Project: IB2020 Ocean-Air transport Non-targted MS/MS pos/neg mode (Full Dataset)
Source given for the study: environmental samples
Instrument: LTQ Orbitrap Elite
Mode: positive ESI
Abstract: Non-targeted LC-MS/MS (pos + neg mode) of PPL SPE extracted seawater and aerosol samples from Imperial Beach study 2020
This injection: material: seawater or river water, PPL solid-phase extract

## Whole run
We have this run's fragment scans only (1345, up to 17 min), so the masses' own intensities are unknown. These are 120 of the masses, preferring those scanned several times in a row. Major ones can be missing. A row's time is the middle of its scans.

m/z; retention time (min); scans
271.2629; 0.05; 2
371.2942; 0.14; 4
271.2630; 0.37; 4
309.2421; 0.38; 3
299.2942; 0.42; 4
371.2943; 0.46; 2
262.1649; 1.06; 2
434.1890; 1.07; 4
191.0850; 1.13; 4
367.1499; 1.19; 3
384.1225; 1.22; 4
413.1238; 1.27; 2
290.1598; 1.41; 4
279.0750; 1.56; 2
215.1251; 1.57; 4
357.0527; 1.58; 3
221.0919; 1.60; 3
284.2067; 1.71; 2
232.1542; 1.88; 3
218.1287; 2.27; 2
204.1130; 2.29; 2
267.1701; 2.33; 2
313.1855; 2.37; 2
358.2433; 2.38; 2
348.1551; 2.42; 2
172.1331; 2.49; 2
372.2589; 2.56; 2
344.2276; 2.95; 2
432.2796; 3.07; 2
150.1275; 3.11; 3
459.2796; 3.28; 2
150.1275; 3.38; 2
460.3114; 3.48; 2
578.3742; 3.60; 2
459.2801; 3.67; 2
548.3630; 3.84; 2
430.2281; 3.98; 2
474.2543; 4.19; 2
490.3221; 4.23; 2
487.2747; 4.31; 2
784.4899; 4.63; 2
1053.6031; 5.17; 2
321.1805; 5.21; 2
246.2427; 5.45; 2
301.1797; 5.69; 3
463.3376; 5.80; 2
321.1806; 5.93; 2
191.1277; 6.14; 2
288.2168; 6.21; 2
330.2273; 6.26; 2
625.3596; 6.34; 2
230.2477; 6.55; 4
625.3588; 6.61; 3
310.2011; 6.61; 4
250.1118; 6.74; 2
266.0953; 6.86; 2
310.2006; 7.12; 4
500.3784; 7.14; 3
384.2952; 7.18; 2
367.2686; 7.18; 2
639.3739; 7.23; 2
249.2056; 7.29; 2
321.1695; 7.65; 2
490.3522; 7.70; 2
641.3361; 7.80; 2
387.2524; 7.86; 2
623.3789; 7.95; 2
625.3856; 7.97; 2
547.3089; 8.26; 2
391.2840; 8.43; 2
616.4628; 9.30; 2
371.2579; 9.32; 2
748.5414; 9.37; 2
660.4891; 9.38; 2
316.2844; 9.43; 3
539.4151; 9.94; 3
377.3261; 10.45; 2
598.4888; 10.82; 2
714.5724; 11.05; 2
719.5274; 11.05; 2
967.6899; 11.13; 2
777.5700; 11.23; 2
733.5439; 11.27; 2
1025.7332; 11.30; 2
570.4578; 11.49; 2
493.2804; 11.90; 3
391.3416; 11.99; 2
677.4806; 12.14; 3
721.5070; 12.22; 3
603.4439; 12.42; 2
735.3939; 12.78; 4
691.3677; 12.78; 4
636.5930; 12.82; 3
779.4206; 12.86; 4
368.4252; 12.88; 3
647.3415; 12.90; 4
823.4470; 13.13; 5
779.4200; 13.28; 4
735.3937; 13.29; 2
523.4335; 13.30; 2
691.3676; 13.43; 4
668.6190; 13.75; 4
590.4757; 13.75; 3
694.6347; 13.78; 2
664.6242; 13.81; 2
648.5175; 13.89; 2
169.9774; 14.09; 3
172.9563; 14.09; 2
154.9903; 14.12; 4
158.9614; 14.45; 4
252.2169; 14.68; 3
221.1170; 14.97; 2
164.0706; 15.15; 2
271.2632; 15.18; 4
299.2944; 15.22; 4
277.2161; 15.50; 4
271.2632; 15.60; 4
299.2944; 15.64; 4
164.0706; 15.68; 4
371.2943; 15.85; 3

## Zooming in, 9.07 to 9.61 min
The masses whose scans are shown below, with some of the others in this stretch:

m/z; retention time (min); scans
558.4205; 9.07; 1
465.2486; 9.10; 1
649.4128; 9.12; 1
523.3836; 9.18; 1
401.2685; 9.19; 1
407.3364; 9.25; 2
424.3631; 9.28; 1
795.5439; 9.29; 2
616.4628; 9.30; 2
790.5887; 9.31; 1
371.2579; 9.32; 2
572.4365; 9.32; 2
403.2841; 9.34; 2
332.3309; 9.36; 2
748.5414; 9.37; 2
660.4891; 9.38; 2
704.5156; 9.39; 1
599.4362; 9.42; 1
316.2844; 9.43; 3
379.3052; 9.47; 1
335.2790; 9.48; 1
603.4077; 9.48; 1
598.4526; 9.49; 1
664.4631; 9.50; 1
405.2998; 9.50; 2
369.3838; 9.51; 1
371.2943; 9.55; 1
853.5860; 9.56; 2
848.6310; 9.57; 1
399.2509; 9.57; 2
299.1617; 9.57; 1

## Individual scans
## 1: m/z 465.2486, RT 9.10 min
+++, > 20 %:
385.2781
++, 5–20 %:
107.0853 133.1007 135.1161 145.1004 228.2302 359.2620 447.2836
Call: Small ions: 145.1004 C11H13+, 135.1161 C10H15+, 133.1007 C10H13+, 107.0853 C8H11+.

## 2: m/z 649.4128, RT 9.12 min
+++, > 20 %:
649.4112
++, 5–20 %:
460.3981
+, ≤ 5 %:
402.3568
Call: Ion formula C31H62NaO12+; adduct and structure open. Another ion of the same compound would help confirm this.

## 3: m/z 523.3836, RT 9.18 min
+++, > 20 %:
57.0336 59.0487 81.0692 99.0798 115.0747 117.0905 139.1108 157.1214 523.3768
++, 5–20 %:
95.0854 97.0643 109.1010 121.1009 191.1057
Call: C27H55O9+; most likely C27H54O9 as [M+H]+. No structure assigned. Class: Organooxygen compounds.
Peak assignments:
  57.0336 C3H5O+
  59.0487 C3H7O+
  81.0692 C6H9+
  95.0854 C7H11+
  97.0643 C6H9O+
  99.0798 C6H11O+
  109.1010 C8H13+
  115.0747 C6H11O2+
  117.0905 C6H13O2+
  121.1009 C9H13+
  139.1108 C9H15O+
  157.1214 C9H17O2+
  191.1057 C12H15O2+
  523.3768 C27H55O9+ (precursor)
Chance of each structure:
  PPG (9), CC(O)COC(C)COC(C)COC(C)COC(C)COC(C)COC(C)COC(C)COC(C)CO as [M+H-H2O]+ 16%
  C=CCOCC(C)OCC(C)OCC(C)OCC(C)OCC(C)OCC(C)OCC(C)OCC(C)O as [M+H]+ (in silico) 14%
  C=CCOC(C)COC(C)COC(C)COC(C)COC(C)COC(C)COC(C)COC(C)CO as [M+H]+ (in silico) 3%
  other 67%

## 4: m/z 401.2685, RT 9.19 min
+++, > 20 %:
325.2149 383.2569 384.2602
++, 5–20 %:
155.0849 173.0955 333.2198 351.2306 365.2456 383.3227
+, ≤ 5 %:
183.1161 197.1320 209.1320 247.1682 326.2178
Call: Ion formula C25H37O4+; adduct and structure open.
Peak assignments:
  155.0849 C12H11+
  173.0955 C12H13O+
  183.1161 C14H15+
  197.1320 C15H17+
  209.1320 C16H17+
  247.1682 C16H23O2+
  325.2149 C22H29O2+
  333.2198 C24H29O+
  351.2306 C24H31O2+
  365.2456 C25H33O2+
  383.2569 C25H35O3+

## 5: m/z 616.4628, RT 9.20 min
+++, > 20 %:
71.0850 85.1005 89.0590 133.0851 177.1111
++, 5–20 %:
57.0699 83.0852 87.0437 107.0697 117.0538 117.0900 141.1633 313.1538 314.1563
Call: C30H66NO11+; most likely C30H62O11 as [M+NH4]+. No structure assigned. Class: Organooxygen compounds.
Peak assignments:
  57.0699 C4H9+
  71.0850 C5H11+
  83.0852 C6H11+
  85.1005 C6H13+
  87.0437 C4H7O2+
  89.0590 C4H9O2+
  107.0697 C4H11O3+
  117.0538 C5H9O3+
  117.0900 C6H13O2+
  133.0851 C6H13O3+
  141.1633 C10H21+
  177.1111 C8H17O4+
Chance of each structure for C30H62O11 [M+NH4]+:
  CCCCCCCCCCOCCOCCOCCOCCOCCOCCOCCOCCOCCOCCO 46%
  other 54%

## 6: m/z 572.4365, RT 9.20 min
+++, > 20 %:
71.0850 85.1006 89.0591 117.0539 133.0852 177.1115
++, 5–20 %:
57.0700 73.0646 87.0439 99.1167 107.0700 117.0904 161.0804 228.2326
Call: Tentatively CCCCCCCCCCOCCOCCOCCOCCOCCOCCOCCOCCOCCO or a related isomer (C28H58O10, [M+NH4]+).
Peak assignments:
  57.0700 C4H9+
  71.0850 C5H11+
  73.0646 C4H9O+
  85.1006 C6H13+
  87.0439 C4H7O2+
  89.0591 C4H9O2+
  99.1167 C7H15+
  107.0700 C4H11O3+
  117.0539 C5H9O3+
  117.0904 C6H13O2+
  133.0852 C6H13O3+
  161.0804 C7H13O4+
  177.1115 C8H17O4+

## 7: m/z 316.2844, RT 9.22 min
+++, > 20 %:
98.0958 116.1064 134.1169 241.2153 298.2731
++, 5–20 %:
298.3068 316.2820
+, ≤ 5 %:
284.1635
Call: Likely N,N-bis(2-hydroxypropyl)dodecanamide, CCCCCCCCCCCC(=O)N(CC(C)O)CC(C)O or a close isomer (C18H37NO3, [M+H]+).
Peak assignments:
  98.0958 C6H12N+
  116.1064 C6H14NO+
  134.1169 C6H16NO2+
  241.2153 C15H29O2+
  298.2731 C18H36NO2+
  316.2820 C18H38NO3+ (precursor)

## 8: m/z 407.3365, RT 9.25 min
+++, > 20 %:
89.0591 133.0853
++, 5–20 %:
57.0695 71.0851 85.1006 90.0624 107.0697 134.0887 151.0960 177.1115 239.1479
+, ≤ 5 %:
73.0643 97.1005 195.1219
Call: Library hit: Laureth-5; C22H46O6; [M+H]+; CCCCCCCCCCCCOCCOCCOCCOCCOCCO. Chain, branch and double-bond positions are not determined.
Peak assignments:
  57.0695 C4H9+
  71.0851 C5H11+
  73.0643 C4H9O+
  85.1006 C6H13+
  97.1005 C7H13+
  151.0960 C6H15O4+
  195.1219 C8H19O5+
  239.1479 C10H23O6+

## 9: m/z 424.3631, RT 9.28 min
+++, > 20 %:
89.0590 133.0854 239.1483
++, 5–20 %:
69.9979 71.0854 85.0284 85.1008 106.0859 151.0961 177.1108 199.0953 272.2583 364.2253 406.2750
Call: Likely Laureth-5, CCCCCCCCCCCCOCCOCCOCCOCCOCCO or a close isomer (C22H46O6, [M+NH4]+).
Peak assignments:
  71.0854 C5H11+
  85.0284 C4H5O2+
  85.1008 C6H13+
  151.0961 C6H15O4+
  239.1483 C10H23O6+

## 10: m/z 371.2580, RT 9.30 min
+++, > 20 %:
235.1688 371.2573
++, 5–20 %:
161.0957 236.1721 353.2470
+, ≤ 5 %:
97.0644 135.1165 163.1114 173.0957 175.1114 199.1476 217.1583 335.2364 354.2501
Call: [M+H]+ of C24H34O3, probably 3-oxochola-4,6-dien-24-oate, CC(CCC(=O)O)C1CCC2C3C=CC4=CC(=O)CCC4(C)C3CCC12C. Class: Steroids and steroid derivatives.
Peak assignments:
  97.0644 C6H9O+
  135.1165 C10H15+
  161.0957 C11H13O+
  163.1114 C11H15O+
  173.0957 C12H13O+
  175.1114 C12H15O+
  199.1476 C15H19+
  217.1583 C15H21O+
  235.1688 C15H23O2+
  371.2573 C24H35O3+ (precursor)
Chance of each structure for C24H34O3 [M+H]+:
  3-oxochola-4,6-dien-24-oate, CC(CCC(=O)O)C1CCC2C3C=CC4=CC(=O)CCC4(C)C3CCC12C 83%
  C=CCC1CC2=CC(=O)CCC2(C)C2CCC3(C)C(CC(=O)O)CCC3C12 3%
  other 14%

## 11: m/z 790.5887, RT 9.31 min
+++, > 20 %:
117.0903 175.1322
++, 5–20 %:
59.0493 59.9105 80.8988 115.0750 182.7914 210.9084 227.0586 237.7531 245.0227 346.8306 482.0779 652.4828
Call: [M+NH4]+ of C39H80O14, probably CC(O)COC(C)COC(C)COC(C)COC(C)COC(C)COC(C)COC(C)COC(C)COC(C)COC(C)COC(C)COC(C)CO.
Peak assignments:
  59.0493 C3H7O+
  115.0750 C6H11O2+
  117.0903 C6H13O2+
  175.1322 C9H19O3+
Chance of each structure for C39H80O14 [M+NH4]+:
  CC(O)COC(C)COC(C)COC(C)COC(C)COC(C)COC(C)COC(C)COC(C)COC(C)COC(C)COC(C)COC(C)CO 73%
  other 27%

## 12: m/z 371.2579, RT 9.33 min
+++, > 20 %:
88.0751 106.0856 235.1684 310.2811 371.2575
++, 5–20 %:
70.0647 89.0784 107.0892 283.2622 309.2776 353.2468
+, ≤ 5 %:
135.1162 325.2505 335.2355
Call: Ion formula C24H35O3+; adduct and structure open. This scan alone may not settle the call. Some main peaks are unassigned, so the spectrum may be mixed.

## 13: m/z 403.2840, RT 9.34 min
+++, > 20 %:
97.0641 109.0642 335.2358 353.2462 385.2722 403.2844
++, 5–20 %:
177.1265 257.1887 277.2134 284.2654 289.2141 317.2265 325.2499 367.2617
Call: Ion formula C25H39O4+; adduct and structure open.
Peak assignments:
  97.0641 C6H9O+
  109.0642 C7H9O+
  177.1265 C12H17O+
  257.1887 C18H25O+
  289.2141 C19H29O2+
  335.2358 C24H31O+
  353.2462 C24H33O2+
  367.2617 C25H35O2+
  385.2722 C25H37O3+
  403.2844 C25H39O4+ (precursor)

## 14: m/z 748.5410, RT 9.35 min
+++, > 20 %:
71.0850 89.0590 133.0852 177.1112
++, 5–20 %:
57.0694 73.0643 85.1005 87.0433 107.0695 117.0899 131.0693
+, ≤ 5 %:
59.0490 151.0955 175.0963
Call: Tentatively CCCCCCCCCCOCCOCCOCCOCCOCCOCCOCCOCCOCCOCCOCCOCCOCCO or a related isomer (C36H74O14, [M+NH4]+). Class: Organooxygen compounds.
Peak assignments:
  57.0694 C4H9+
  71.0850 C5H11+
  73.0643 C4H9O+
  85.1005 C6H13+
  87.0433 C4H7O2+
  89.0590 C4H9O2+
  107.0695 C4H11O3+
  117.0899 C6H13O2+
  131.0693 C6H11O3+
  133.0852 C6H13O3+
  177.1112 C8H17O4+

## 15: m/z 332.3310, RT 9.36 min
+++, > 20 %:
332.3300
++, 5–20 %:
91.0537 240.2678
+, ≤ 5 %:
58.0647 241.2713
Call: [M]+ of C23H42N: Benzyl-dimethyl-tetradecylammonium, CCCCCCCCCCCCCC[N+](C)(C)Cc1ccccc1, or an isomer much like it.
Peak assignments:
  58.0647 C3H8N+
  91.0537 C7H7+
  240.2678 C16H34N+
  332.3300 C23H42N+ (precursor)

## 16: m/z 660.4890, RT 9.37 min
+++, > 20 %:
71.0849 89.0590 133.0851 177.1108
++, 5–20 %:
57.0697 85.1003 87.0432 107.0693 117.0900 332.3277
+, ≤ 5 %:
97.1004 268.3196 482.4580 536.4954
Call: Tentatively CCCCCCCCCCOCCOCCOCCOCCOCCOCCOCCOCCOCCOCCOCCO or a related isomer (C32H66O12, [M+NH4]+). Class: Organooxygen compounds.
Peak assignments:
  57.0697 C4H9+
  71.0849 C5H11+
  85.1003 C6H13+
  87.0432 C4H7O2+
  89.0590 C4H9O2+
  107.0693 C4H11O3+
  117.0900 C6H13O2+
  133.0851 C6H13O3+
  177.1108 C8H17O4+

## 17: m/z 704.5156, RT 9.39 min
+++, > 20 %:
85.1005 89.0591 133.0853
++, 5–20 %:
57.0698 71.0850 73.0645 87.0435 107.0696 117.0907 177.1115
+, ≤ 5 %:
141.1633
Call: Tentatively CCCCCCCCCCOCCOCCOCCOCCOCCOCCOCCOCCOCCOCCOCCOCCO or a related isomer (C34H70O13, [M+NH4]+).
Peak assignments:
  57.0698 C4H9+
  71.0850 C5H11+
  73.0645 C4H9O+
  85.1005 C6H13+
  87.0435 C4H7O2+
  89.0591 C4H9O2+
  107.0696 C4H11O3+
  117.0907 C6H13O2+
  133.0853 C6H13O3+
  141.1633 C10H21+
  177.1115 C8H17O4+

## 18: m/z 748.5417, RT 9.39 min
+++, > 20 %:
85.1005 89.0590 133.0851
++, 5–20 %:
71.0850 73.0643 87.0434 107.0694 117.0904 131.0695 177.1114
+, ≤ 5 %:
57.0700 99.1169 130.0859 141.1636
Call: Tentatively CCCCCCCCCCOCCOCCOCCOCCOCCOCCOCCOCCOCCOCCOCCOCCOCCO or a related isomer (C36H74O14, [M+NH4]+). Class: Organooxygen compounds.
Peak assignments:
  57.0700 C4H9+
  71.0850 C5H11+
  73.0643 C4H9O+
  85.1005 C6H13+
  87.0434 C4H7O2+
  89.0590 C4H9O2+
  99.1169 C7H15+
  107.0694 C4H11O3+
  117.0904 C6H13O2+
  131.0695 C6H11O3+
  133.0851 C6H13O3+
  177.1114 C8H17O4+

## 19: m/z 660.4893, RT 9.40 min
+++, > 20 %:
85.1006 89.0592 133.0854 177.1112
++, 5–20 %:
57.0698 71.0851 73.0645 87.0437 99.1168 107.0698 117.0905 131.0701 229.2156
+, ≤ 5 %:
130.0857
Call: Tentatively CCCCCCCCCCOCCOCCOCCOCCOCCOCCOCCOCCOCCOCCOCCO or a related isomer (C32H66O12, [M+NH4]+). Class: Organooxygen compounds.
Peak assignments:
  57.0698 C4H9+
  71.0851 C5H11+
  73.0645 C4H9O+
  85.1006 C6H13+
  87.0437 C4H7O2+
  89.0592 C4H9O2+
  99.1168 C7H15+
  107.0698 C4H11O3+
  117.0905 C6H13O2+
  131.0701 C6H11O3+
  133.0854 C6H13O3+
  177.1112 C8H17O4+
  229.2156 C14H29O2+

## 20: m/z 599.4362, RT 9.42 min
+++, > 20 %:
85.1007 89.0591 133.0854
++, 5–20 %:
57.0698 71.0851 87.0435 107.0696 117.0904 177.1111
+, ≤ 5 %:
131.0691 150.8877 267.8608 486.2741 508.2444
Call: Tentatively CCCCCCCCCCOCCOCCOCCOCCOCCOCCOCCOCCOCCOCCO or a related isomer (C30H62O11, [M+H]+). Class: Organooxygen compounds.
Peak assignments:
  57.0698 C4H9+
  71.0851 C5H11+
  85.1007 C6H13+
  87.0435 C4H7O2+
  89.0591 C4H9O2+
  107.0696 C4H11O3+
  117.0904 C6H13O2+
  133.0854 C6H13O3+
  177.1111 C8H17O4+

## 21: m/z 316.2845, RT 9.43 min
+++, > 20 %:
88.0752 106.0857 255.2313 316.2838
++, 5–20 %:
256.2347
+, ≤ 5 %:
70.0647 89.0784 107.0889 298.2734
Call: Likely N,N-bis(2-hydroxyethyl)tetradecanamide, CCCCCCCCCCCCCC(=O)N(CCO)CCO or a close isomer (C18H37NO3, [M+H]+). Class: Fatty Acyls.
Peak assignments:
  88.0752 C4H10NO+
  106.0857 C4H12NO2+
  255.2313 C16H31O2+
  316.2838 C18H38NO3+ (precursor)

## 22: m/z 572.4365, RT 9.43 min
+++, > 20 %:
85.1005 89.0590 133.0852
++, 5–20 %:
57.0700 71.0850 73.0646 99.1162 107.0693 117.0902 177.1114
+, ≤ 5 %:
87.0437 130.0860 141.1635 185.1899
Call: Tentatively CCCCCCCCCCOCCOCCOCCOCCOCCOCCOCCOCCOCCO or a related isomer (C28H58O10, [M+NH4]+). Class: Organooxygen compounds.
Peak assignments:
  57.0700 C4H9+
  71.0850 C5H11+
  73.0646 C4H9O+
  85.1005 C6H13+
  87.0437 C4H7O2+
  89.0590 C4H9O2+
  99.1162 C7H15+
  107.0693 C4H11O3+
  117.0902 C6H13O2+
  133.0852 C6H13O3+
  141.1635 C10H21+
  177.1114 C8H17O4+
  185.1899 C12H25O+

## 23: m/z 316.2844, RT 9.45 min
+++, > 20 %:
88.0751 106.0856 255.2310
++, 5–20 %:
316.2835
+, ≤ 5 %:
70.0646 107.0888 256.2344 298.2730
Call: Likely N,N-bis(2-hydroxyethyl)tetradecanamide, CCCCCCCCCCCCCC(=O)N(CCO)CCO or a close isomer (C18H37NO3, [M+H]+).
Peak assignments:
  88.0751 C4H10NO+
  106.0856 C4H12NO2+
  255.2310 C16H31O2+
  298.2730 C18H36NO2+
  316.2835 C18H38NO3+ (precursor)

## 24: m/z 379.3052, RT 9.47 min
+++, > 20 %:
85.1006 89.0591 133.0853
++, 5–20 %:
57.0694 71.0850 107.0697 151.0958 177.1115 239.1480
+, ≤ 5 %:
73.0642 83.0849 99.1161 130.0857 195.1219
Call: Tentatively 2-[2-[2-[2-(2-decoxyethoxy)ethoxy]ethoxy]ethoxy]ethanol, CCCCCCCCCCOCCOCCOCCOCCOCCO or a related isomer (C20H42O6, [M+H]+).
Peak assignments:
  57.0694 C4H9+
  71.0850 C5H11+
  85.1006 C6H13+
  89.0591 C4H9O2+
  107.0697 C4H11O3+
  133.0853 C6H13O3+
  151.0958 C6H15O4+
  177.1115 C8H17O4+
  195.1219 C8H19O5+
  239.1480 C10H23O6+

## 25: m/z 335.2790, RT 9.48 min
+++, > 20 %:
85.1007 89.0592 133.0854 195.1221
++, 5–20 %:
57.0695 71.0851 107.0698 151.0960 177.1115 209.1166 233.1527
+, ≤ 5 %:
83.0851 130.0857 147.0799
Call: C18H39O5+; most likely C18H38O5 as [M+H]+. No structure assigned.
Peak assignments:
  57.0695 C4H9+
  71.0851 C5H11+
  85.1007 C6H13+
  107.0698 C4H11O3+
  151.0960 C6H15O4+
  195.1221 C8H19O5+

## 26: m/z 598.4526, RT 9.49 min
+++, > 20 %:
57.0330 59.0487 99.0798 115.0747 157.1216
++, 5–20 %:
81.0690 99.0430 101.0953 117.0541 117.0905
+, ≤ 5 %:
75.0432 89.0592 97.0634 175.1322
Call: C30H64NO10+; most likely C30H60O10 as [M+NH4]+. No structure assigned.
Peak assignments:
  57.0330 C3H5O+
  59.0487 C3H7O+
  75.0432 C3H7O2+
  81.0690 C6H9+
  97.0634 C6H9O+
  99.0430 C5H7O2+
  99.0798 C6H11O+
  101.0953 C6H13O+
  115.0747 C6H11O2+
  117.0541 C5H9O3+
  117.0905 C6H13O2+
  157.1216 C9H17O2+
Chance of each structure for C30H60O10 [M+NH4]+:
  C=CCOCC(C)OCC(C)OCC(C)OCC(C)OCC(C)OCC(C)OCC(C)OCC(C)OCC(C)O (in silico) 18%
  C=CCOC(C)COC(C)COC(C)COC(C)COC(C)COC(C)COC(C)COC(C)COC(C)CO (in silico) 5%
  other 77%

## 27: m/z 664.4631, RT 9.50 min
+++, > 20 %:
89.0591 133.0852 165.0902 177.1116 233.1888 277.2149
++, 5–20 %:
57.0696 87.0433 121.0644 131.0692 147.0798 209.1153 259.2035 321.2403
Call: C34H66NO11+; most likely C34H62O11 as [M+NH4]+. No structure assigned.
Peak assignments:
  57.0696 C4H9+
  87.0433 C4H7O2+
  89.0591 C4H9O2+
  121.0644 C8H9O+
  131.0692 C6H11O3+
  133.0852 C6H13O3+
  147.0798 C10H11O+
  165.0902 C10H13O2+
  177.1116 C8H17O4+
  209.1153 C12H17O3+
  233.1888 C16H25O+
  259.2035 C18H27O+
  277.2149 C18H29O2+
  321.2403 C20H33O3+
Chance of each structure for C34H62O11 [M+NH4]+:
  Oxtoxynol-10, CC(C)(C)CC(C)(C)c1ccc(OCCOCCOCCOCCOCCOCCOCCOCCOCCOCCO)cc1 48%
  CCCCCCCCc1ccc(OCCOCCOCCOCCOCCOCCOCCOCCOCCOCCO)cc1 10%
  other 42%

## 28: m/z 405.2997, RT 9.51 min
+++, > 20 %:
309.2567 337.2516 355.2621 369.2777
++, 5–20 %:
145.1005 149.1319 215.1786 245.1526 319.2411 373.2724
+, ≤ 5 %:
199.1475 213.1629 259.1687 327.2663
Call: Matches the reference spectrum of methyl (3alpha)-3-hydroxy-12-oxocholan-24-oate. Formula C25H40O4, ion [M+H]+, structure COC(=O)CCC(C)C1CCC2C3CCC4CC(O)CCC4(C)C3CC(=O)C12C.
Peak assignments:
  145.1005 C11H13+
  149.1319 C11H17+
  199.1475 C15H19+
  213.1629 C16H21+
  215.1786 C16H23+
  245.1526 C16H21O2+
  259.1687 C17H23O2+
  309.2567 C23H33+
  319.2411 C24H31+
  327.2663 C23H35O+
  337.2516 C24H33O+
  355.2621 C24H35O2+
  369.2777 C25H37O2+
  373.2724 C24H37O3+

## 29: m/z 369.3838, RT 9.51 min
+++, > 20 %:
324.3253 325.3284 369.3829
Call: Likely Stearamidopropyl dimethylamine, CCCCCCCCCCCCCCCCCC(=O)NCCCN(C)C or a close isomer (C23H48N2O, [M+H]+).
Peak assignments:
  324.3253 C21H42NO+
  369.3829 C23H49N2O+ (precursor)

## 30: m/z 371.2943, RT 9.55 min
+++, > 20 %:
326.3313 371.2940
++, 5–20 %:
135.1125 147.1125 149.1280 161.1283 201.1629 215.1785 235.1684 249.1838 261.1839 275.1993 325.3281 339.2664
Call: Ion formula C25H39O2+; adduct and structure open.
Peak assignments:
  201.1629 C15H21+
  215.1785 C16H23+
  235.1684 C15H23O2+
  249.1838 C16H25O2+
  261.1839 C17H25O2+
  275.1993 C18H27O2+
  339.2664 C24H35O+
  371.2940 C25H39O2+ (precursor)

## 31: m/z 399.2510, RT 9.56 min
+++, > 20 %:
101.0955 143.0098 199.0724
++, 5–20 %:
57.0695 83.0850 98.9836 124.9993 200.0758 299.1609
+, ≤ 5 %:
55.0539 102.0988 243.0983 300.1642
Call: Tri(butoxyethyl)phosphate, C18H39O7P, [M+H]+, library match (level 2). SMILES CCCCOCCOP(=O)(OCCOCCCC)OCCOCCCC.
Peak assignments:
  57.0695 C4H9+
  83.0850 C6H11+
  98.9836 H4O4P+
  101.0955 C6H13O+
  124.9993 C2H6O4P+
  143.0098 C2H8O5P+
  199.0724 C6H16O5P+
  243.0983 C8H20O6P+
  299.1609 C12H28O6P+

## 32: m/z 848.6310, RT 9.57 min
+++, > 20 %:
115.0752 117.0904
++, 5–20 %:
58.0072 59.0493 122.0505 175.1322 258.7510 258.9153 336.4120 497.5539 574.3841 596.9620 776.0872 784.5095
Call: [M+NH4]+ of C42H86O15; best candidate, uncertain: CC(O)COC(C)COC(C)COC(C)COC(C)COC(C)COC(C)COC(C)COC(C)COC(C)COC(C)COC(C)COC(C)COC(C)CO. This scan alone may not settle the call.
Peak assignments:
  59.0493 C3H7O+
  115.0752 C6H11O2+
  117.0904 C6H13O2+
  175.1322 C9H19O3+
Chance of each structure for C42H86O15 [M+NH4]+:
  CC(O)COC(C)COC(C)COC(C)COC(C)COC(C)COC(C)COC(C)COC(C)COC(C)COC(C)COC(C)COC(C)COC(C)CO 60%
  other 40%

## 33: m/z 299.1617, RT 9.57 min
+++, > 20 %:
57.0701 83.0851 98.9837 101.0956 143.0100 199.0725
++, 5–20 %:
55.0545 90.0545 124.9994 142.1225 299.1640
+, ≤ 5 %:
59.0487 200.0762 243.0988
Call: C12H27O6P, [M+H]+: Bis(2-butoxyethyl) hydrogen phosphate or an isomer (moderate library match). CCCCOCCOP(=O)(O)OCCOCCCC.
Peak assignments:
  55.0545 C4H7+
  57.0701 C4H9+
  59.0487 C3H7O+
  83.0851 C6H11+
  98.9837 H4O4P+
  101.0956 C6H13O+
  143.0100 C2H8O5P+
  199.0725 C6H16O5P+
  243.0988 C8H20O6P+

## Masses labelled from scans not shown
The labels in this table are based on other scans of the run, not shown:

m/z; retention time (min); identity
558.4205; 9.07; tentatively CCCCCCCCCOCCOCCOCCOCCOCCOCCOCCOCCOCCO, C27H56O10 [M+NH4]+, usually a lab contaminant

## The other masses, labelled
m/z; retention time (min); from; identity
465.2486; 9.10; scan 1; unknown
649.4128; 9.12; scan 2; probably C31H62NaO12+
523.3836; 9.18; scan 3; probably C27H54O9 [M+H]+
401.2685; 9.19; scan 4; C25H37O4+
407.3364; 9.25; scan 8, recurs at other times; putatively Laureth-5 or an isomer, C22H46O6 [M+H]+, usually a lab contaminant (perhaps background, or a peak's tail)
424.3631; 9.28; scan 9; likely Laureth-5 or an isomer, C22H46O6 [M+NH4]+, usually a lab contaminant
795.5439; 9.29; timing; probably [M+Na]+ of the molecule that gives 790.5887 (C39H80O14), usually a lab contaminant
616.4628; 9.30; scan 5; probably C30H62O11 [M+NH4]+
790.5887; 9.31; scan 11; likely CC(O)COC(C)COC(C)COC(C)COC(C)COC(C)COC(C)COC(C)COC(C)COC(C)COC(C)COC(C)COC(C)CO, C39H80O14 [M+NH4]+, usually a lab contaminant
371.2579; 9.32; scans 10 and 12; likely 3-oxochola-4,6-dien-24-oate, C24H34O3 [M+H]+
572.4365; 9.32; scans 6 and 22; tentatively CCCCCCCCCCOCCOCCOCCOCCOCCOCCOCCOCCOCCO or an isomer, C28H58O10 [M+NH4]+, usually a lab contaminant
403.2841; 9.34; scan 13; C25H39O4+
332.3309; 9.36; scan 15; Benzyl-dimethyl-tetradecylammonium or an isomer, C23H42N [M]+, usually a lab contaminant
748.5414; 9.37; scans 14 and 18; tentatively CCCCCCCCCCOCCOCCOCCOCCOCCOCCOCCOCCOCCOCCOCCOCCOCCO or an isomer, C36H74O14 [M+NH4]+, usually a lab contaminant
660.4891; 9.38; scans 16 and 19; tentatively CCCCCCCCCCOCCOCCOCCOCCOCCOCCOCCOCCOCCOCCOCCO or an isomer, C32H66O12 [M+NH4]+, usually a lab contaminant
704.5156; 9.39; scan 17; tentatively CCCCCCCCCCOCCOCCOCCOCCOCCOCCOCCOCCOCCOCCOCCOCCO or an isomer, C34H70O13 [M+NH4]+, usually a lab contaminant
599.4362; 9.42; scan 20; tentatively CCCCCCCCCCOCCOCCOCCOCCOCCOCCOCCOCCOCCOCCO or an isomer, C30H62O11 [M+H]+, usually a lab contaminant
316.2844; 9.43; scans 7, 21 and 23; likely N,N-bis(2-hydroxypropyl)dodecanamide or an isomer, C18H37NO3 [M+H]+, usually a lab contaminant
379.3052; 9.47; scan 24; tentatively 2-[2-[2-[2-(2-decoxyethoxy)ethoxy]ethoxy]ethoxy]ethanol or an isomer, C20H42O6 [M+H]+, usually a lab contaminant
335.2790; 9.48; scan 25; probably C18H38O5 [M+H]+
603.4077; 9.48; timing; probably [M+Na]+ of the molecule that gives 598.4526 (C30H60O10)
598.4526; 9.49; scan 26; probably C30H60O10 [M+NH4]+
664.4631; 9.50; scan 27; probably C34H62O11 [M+NH4]+
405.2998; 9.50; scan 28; putatively methyl (3alpha)-3-hydroxy-12-oxocholan-24-oate, C25H40O4 [M+H]+
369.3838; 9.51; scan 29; likely Stearamidopropyl dimethylamine or an isomer, C23H48N2O [M+H]+, usually a lab contaminant
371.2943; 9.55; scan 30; C25H39O2+
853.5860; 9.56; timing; probably [M+Na]+ of the molecule that gives 848.6310 (C42H86O15), usually a lab contaminant
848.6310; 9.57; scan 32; tentatively CC(O)COC(C)COC(C)COC(C)COC(C)COC(C)COC(C)COC(C)COC(C)COC(C)COC(C)COC(C)COC(C)COC(C)CO, C42H86O15 [M+NH4]+, usually a lab contaminant
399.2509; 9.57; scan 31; putatively Tri(butoxyethyl)phosphate, C18H39O7P [M+H]+, usually a lab contaminant
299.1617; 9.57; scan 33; tentatively Bis(2-butoxyethyl) hydrogen phosphate or an isomer, C12H27O6P [M+H]+, usually a lab contaminant

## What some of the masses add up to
- At 9.31 min, 2 masses probably come from one molecule, likely CC(O)COC(C)COC(C)COC(C)COC(C)COC(C)COC(C)COC(C)COC(C)COC(C)COC(C)COC(C)COC(C)CO (C39H80O14), usually a lab contaminant: 790.5887 [M+NH4]+ and 795.5439 [M+Na]+.
- At 9.49 min, 2 masses probably come from one molecule, C30H60O10: 598.4526 [M+NH4]+ and 603.4077 [M+Na]+.
- At 9.57 min, 2 masses probably come from one molecule, tentatively CC(O)COC(C)COC(C)COC(C)COC(C)COC(C)COC(C)COC(C)COC(C)COC(C)COC(C)COC(C)COC(C)COC(C)CO (C42H86O15), usually a lab contaminant: 848.6310 [M+NH4]+ and 853.5860 [M+Na]+.